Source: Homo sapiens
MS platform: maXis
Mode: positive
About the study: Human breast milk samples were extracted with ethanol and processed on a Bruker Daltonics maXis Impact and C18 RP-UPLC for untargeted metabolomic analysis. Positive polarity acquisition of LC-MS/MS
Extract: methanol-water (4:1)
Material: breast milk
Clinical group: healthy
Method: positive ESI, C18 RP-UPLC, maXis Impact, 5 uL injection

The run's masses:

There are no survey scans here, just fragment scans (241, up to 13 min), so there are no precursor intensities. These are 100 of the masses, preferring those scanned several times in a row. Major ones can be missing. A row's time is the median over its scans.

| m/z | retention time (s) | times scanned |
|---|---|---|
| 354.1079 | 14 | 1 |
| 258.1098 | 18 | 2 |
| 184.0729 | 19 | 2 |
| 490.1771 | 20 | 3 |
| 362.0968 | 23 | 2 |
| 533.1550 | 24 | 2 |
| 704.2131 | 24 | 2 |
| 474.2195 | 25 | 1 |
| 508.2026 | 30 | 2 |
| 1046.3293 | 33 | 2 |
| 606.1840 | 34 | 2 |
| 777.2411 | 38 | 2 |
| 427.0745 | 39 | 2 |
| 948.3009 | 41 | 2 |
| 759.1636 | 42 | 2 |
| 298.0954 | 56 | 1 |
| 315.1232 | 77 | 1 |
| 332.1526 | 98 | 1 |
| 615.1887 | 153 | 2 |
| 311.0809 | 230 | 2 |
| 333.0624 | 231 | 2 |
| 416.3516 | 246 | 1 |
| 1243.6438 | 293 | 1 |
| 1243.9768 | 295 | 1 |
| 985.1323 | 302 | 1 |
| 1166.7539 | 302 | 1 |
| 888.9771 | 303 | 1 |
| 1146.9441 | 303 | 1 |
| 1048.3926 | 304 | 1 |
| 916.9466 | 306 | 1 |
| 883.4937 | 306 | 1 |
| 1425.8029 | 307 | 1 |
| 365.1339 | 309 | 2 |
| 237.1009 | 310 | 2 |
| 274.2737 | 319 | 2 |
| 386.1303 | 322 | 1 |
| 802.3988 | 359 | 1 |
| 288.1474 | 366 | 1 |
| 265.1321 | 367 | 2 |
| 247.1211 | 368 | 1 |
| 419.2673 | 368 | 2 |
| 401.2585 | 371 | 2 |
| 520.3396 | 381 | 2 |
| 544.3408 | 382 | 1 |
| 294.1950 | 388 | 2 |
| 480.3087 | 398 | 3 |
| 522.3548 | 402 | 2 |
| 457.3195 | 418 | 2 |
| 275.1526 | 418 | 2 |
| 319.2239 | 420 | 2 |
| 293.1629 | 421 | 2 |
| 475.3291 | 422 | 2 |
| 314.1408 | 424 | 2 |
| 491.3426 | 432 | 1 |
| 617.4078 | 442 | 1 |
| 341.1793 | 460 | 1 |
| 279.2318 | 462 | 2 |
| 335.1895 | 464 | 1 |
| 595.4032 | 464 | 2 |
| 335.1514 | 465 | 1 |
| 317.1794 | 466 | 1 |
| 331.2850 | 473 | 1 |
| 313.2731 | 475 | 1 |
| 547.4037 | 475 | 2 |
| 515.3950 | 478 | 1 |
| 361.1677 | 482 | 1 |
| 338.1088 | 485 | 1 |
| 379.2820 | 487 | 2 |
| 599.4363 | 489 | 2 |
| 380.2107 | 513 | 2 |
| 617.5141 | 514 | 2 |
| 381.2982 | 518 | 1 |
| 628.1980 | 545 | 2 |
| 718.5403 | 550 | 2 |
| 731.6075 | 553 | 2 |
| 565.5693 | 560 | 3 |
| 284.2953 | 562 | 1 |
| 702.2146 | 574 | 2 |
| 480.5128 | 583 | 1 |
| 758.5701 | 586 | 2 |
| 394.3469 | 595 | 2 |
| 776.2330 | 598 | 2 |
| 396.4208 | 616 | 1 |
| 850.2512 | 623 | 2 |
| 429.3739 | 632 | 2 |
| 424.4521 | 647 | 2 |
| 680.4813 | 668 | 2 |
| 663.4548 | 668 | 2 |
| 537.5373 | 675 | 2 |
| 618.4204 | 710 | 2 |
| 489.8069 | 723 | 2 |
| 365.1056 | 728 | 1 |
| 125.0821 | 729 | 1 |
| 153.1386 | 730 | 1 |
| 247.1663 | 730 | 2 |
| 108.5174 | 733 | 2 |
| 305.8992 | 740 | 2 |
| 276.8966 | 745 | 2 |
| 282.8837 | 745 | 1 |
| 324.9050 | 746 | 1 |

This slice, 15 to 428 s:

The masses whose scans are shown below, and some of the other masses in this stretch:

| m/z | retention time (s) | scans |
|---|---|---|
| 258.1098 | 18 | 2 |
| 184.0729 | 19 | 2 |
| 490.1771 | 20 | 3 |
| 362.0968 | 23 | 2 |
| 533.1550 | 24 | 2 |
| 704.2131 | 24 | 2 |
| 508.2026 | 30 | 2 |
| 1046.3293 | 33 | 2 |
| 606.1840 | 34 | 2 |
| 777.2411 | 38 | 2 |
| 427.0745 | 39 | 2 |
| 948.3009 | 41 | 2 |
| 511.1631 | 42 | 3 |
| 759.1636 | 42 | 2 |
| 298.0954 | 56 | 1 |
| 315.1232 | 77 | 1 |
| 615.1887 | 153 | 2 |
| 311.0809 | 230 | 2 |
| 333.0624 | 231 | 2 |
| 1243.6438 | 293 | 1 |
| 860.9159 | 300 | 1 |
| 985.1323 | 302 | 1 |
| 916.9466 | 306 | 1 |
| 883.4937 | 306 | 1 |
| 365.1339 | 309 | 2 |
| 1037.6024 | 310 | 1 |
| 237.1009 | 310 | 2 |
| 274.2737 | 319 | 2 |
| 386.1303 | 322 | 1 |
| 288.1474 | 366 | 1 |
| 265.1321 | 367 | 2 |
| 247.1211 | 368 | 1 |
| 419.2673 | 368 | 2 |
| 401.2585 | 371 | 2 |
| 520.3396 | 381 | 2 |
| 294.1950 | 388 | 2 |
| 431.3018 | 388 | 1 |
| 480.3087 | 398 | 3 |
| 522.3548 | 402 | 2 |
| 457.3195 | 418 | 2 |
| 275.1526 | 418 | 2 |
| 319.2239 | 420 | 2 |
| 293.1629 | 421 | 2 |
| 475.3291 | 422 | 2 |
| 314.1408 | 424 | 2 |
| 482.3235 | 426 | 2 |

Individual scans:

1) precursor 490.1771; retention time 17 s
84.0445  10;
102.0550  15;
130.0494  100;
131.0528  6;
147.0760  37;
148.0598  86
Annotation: Reads as magnesium adduct ion (MgC17H30N4O11+). Confidence 0.56.

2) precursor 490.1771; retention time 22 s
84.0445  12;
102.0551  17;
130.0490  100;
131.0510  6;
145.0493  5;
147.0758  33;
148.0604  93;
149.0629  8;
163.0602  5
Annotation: Reads as magnesium adduct ion (MgC17H30N4O11+). Confidence 0.56.

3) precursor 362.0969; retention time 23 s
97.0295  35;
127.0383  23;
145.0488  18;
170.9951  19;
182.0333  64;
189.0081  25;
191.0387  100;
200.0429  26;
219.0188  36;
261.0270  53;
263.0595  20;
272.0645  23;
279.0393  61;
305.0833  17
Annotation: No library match. No confident formula. Precursor loses C6H10O5 to 200.0429, C6H12O6 to 182.0333.

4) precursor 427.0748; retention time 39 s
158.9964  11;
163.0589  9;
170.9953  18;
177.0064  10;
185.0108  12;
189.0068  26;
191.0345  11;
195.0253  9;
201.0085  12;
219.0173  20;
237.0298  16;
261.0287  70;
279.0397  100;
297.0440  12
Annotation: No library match. Ranked ion formulas (unconfirmed): C16H19N4O6S2+, score 0.09.

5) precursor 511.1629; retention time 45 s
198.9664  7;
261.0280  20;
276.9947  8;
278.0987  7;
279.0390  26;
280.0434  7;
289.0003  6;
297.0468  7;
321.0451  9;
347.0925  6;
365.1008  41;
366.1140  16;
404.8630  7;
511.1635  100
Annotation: Ion formula C18H32NaO15+; adduct and structure open. This scan alone may not settle the call.

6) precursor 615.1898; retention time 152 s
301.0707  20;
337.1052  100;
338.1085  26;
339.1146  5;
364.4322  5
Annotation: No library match. No confident formula.

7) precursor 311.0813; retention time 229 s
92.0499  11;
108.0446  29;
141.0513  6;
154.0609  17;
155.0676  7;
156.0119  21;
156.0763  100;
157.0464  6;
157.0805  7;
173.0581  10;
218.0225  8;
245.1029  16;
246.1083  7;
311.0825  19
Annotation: Likely Sulfadimethoxine, COc1cc(NS(=O)(=O)c2ccc(N)cc2)nc(OC)n1 (C12H14N4O4S, [M+H]+). Confidence 0.78. Likely class: Benzene and substituted derivatives.
Chance of each structure for C12H14N4O4S [M+H]+: Sulfadimethoxine, COc1cc(NS(=O)(=O)c2ccc(N)cc2)nc(OC)n1, p=78%; sulphamoprine, COc1cc(OC)nc(NS(=O)(=O)c2ccc(N)cc2)n1, p=9%; Sulfadoxine, COc1ncnc(NS(=O)(=O)c2ccc(N)cc2)c1OC, p=5%; something else, p=8%
Annotated peaks: 92.0499 C6H6N+; 108.0446 C6H6NO+; 154.0609 C6H8N3O2+ loss of C6H7NO2S; 156.0119 C6H6NO2S+ loss of C6H9N3O2; 156.0763 C6H10N3O2+ loss of C6H5NO2S; 173.0581 C9H7N3O+•; 218.0225 C6H8N3O4S+ loss of C6H7N; 245.1029 C12H13N4O2+ loss of H2O2S; 311.0825 precursor

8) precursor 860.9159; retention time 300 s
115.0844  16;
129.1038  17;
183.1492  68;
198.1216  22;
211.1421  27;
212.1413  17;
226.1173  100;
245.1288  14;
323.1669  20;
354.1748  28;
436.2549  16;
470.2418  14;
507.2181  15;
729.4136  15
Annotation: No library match. No confident formula.

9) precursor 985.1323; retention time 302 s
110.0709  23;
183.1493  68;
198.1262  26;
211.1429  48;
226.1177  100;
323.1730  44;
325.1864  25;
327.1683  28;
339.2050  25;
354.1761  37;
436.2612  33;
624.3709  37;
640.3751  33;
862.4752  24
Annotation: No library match. No confident formula. By mass alone: 110.0709 C5H8N3+. Often a marker: 110.0709 (histidine immonium); isomers are possible.

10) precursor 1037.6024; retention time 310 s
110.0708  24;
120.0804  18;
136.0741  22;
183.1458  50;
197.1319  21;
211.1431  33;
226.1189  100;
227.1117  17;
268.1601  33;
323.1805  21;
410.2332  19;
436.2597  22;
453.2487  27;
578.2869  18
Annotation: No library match. No confident formula. By mass alone: 120.0804 C8H10N+, 110.0708 C5H8N3+. Often a marker: 120.0804 (phenylalanine immonium), 110.0708 (histidine immonium); isomers are possible.

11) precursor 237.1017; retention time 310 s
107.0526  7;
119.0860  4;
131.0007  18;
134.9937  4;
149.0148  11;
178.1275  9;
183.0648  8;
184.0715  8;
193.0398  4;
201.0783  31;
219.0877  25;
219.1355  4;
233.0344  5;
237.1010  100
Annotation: Tentative composition C15H13N2O+. This scan alone may not settle the call.

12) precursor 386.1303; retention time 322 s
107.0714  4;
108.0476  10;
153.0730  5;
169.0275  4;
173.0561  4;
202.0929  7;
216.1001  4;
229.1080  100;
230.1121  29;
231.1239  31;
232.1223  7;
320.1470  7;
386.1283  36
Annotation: Ion formula C18H20N5O3S+; adduct and structure open. This scan alone may not settle the call. Confidence 0.94.
Chance of each structure for C18H19N5O3S [M+H]+: COc1ccc(C)c(Nc2nccnc2NS(=O)(=O)c2cccc(N)c2)c1, p=13%; Nc1ccc(S(=O)(=O)Nc2nc3ccccc3nc2N2CCOCC2)cc1, p=7%; something else, p=80%
Annotated peaks: 108.0476 C3H10NOS+; 153.0730 C9H13S+; 202.0929 C6H12N5O3+ loss of C12H8S; 229.1080 C12H13N4O+ loss of C6H7NO2S; 231.1239 C12H15N4O+ loss of C6H5NO2S; 386.1283 precursor

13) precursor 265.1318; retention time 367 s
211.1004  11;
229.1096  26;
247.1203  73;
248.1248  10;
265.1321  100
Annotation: Tentative composition C17H17N2O+. This scan alone may not settle the call.

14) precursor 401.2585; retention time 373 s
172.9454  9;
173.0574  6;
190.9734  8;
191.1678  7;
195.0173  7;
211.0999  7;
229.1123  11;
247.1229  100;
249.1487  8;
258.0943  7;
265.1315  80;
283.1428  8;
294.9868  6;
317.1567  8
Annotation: Tentative composition C27H33N2O+. Confidence 0.54.
Annotated peaks: 247.1229 C17H15N2+ loss of C10H18O

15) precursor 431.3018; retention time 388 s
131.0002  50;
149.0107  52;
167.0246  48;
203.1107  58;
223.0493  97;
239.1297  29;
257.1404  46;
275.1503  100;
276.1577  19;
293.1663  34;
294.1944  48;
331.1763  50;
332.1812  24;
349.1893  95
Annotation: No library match. No confident formula.

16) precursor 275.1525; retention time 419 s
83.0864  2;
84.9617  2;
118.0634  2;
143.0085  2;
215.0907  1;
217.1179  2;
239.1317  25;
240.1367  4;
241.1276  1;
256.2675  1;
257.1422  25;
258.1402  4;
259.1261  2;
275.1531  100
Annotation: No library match. No confident formula. Precursor loses H2O to 257.1422, 2 H2O to 239.1317.

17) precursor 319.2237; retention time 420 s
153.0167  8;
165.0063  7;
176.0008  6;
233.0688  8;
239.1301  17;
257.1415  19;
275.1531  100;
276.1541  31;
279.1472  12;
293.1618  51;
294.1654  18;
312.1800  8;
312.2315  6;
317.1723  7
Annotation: Ion formula C18H32NaO3+; adduct and structure open. This ion alone may not settle the call. Some main peaks are unassigned, so the spectrum may be mixed.

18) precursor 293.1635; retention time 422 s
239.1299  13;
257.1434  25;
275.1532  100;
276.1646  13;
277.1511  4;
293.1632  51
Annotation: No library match. Ranked ion formulas (unconfirmed): C19H21N2O+, score 0.83. Top candidate: [M+H]+ of C19H20N2O. Precursor loses H2O to 275.1532.

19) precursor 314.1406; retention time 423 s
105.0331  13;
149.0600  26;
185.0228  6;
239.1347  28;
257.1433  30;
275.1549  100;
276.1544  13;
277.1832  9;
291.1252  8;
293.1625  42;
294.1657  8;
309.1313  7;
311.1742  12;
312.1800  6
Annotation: Tentative composition C18H20NO4+. This scan alone may not settle the call. Some main peaks are unassigned, so the spectrum may be mixed.

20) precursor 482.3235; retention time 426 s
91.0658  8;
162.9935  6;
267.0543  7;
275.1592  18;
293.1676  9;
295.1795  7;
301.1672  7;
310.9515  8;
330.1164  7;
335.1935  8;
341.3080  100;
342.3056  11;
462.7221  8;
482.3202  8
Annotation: Ion formula C23H49NO7P+; adduct and structure open. This ion alone may not settle the call.

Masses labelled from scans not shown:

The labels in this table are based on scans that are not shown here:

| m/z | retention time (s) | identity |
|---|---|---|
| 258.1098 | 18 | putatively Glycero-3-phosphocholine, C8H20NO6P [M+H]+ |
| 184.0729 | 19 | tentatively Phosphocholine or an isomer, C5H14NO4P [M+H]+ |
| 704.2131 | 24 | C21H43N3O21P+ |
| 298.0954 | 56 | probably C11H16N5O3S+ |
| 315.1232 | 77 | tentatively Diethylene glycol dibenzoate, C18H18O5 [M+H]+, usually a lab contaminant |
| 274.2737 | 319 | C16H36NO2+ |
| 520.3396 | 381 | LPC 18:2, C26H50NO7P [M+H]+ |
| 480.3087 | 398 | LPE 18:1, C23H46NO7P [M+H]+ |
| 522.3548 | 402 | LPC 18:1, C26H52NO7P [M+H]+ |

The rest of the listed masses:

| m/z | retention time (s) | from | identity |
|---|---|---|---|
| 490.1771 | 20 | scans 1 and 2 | probably a magnesium adduct ion |
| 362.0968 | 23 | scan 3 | unassigned |
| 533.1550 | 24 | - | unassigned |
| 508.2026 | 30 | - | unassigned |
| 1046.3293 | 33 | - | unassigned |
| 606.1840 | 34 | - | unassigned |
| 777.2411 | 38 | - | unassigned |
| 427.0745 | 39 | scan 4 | unassigned |
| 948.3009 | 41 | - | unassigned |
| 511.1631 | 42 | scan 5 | probably C18H32NaO15+ |
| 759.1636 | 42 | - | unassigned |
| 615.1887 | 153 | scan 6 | unassigned |
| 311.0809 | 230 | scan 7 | likely Sulfadimethoxine, C12H14N4O4S [M+H]+, often an added standard |
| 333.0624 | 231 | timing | probably [M+Na]+ of the molecule that gives 311.0809 (likely Sulfadimethoxine), often an added standard |
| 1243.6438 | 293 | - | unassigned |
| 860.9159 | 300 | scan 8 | unassigned |
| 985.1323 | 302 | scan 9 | unassigned |
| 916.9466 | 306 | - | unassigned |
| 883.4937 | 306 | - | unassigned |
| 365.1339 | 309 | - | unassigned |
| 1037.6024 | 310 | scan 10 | unassigned |
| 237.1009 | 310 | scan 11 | tentatively C15H13N2O+ |
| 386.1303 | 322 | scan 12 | probably C18H20N5O3S+ |
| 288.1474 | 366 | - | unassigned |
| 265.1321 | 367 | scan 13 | tentatively C17H17N2O+ |
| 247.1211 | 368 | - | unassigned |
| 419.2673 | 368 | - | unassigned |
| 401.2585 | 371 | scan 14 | tentatively C27H33N2O+ |
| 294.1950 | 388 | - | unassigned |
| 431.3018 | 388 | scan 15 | unassigned |
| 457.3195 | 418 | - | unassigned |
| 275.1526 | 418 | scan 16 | unassigned |
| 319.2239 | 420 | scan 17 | probably C18H32NaO3+ (the spectrum may be mixed) |
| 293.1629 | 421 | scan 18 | unassigned |
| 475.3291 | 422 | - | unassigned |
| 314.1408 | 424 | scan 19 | tentatively C18H20NO4+ (the spectrum may be mixed) |
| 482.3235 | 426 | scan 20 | probably C23H49NO7P+ |

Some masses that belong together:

- At 230 s, 2 masses probably come from one molecule, likely Sulfadimethoxine (C12H14N4O4S), often an added standard: 311.0809 [M+H]+ and 333.0624 [M+Na]+.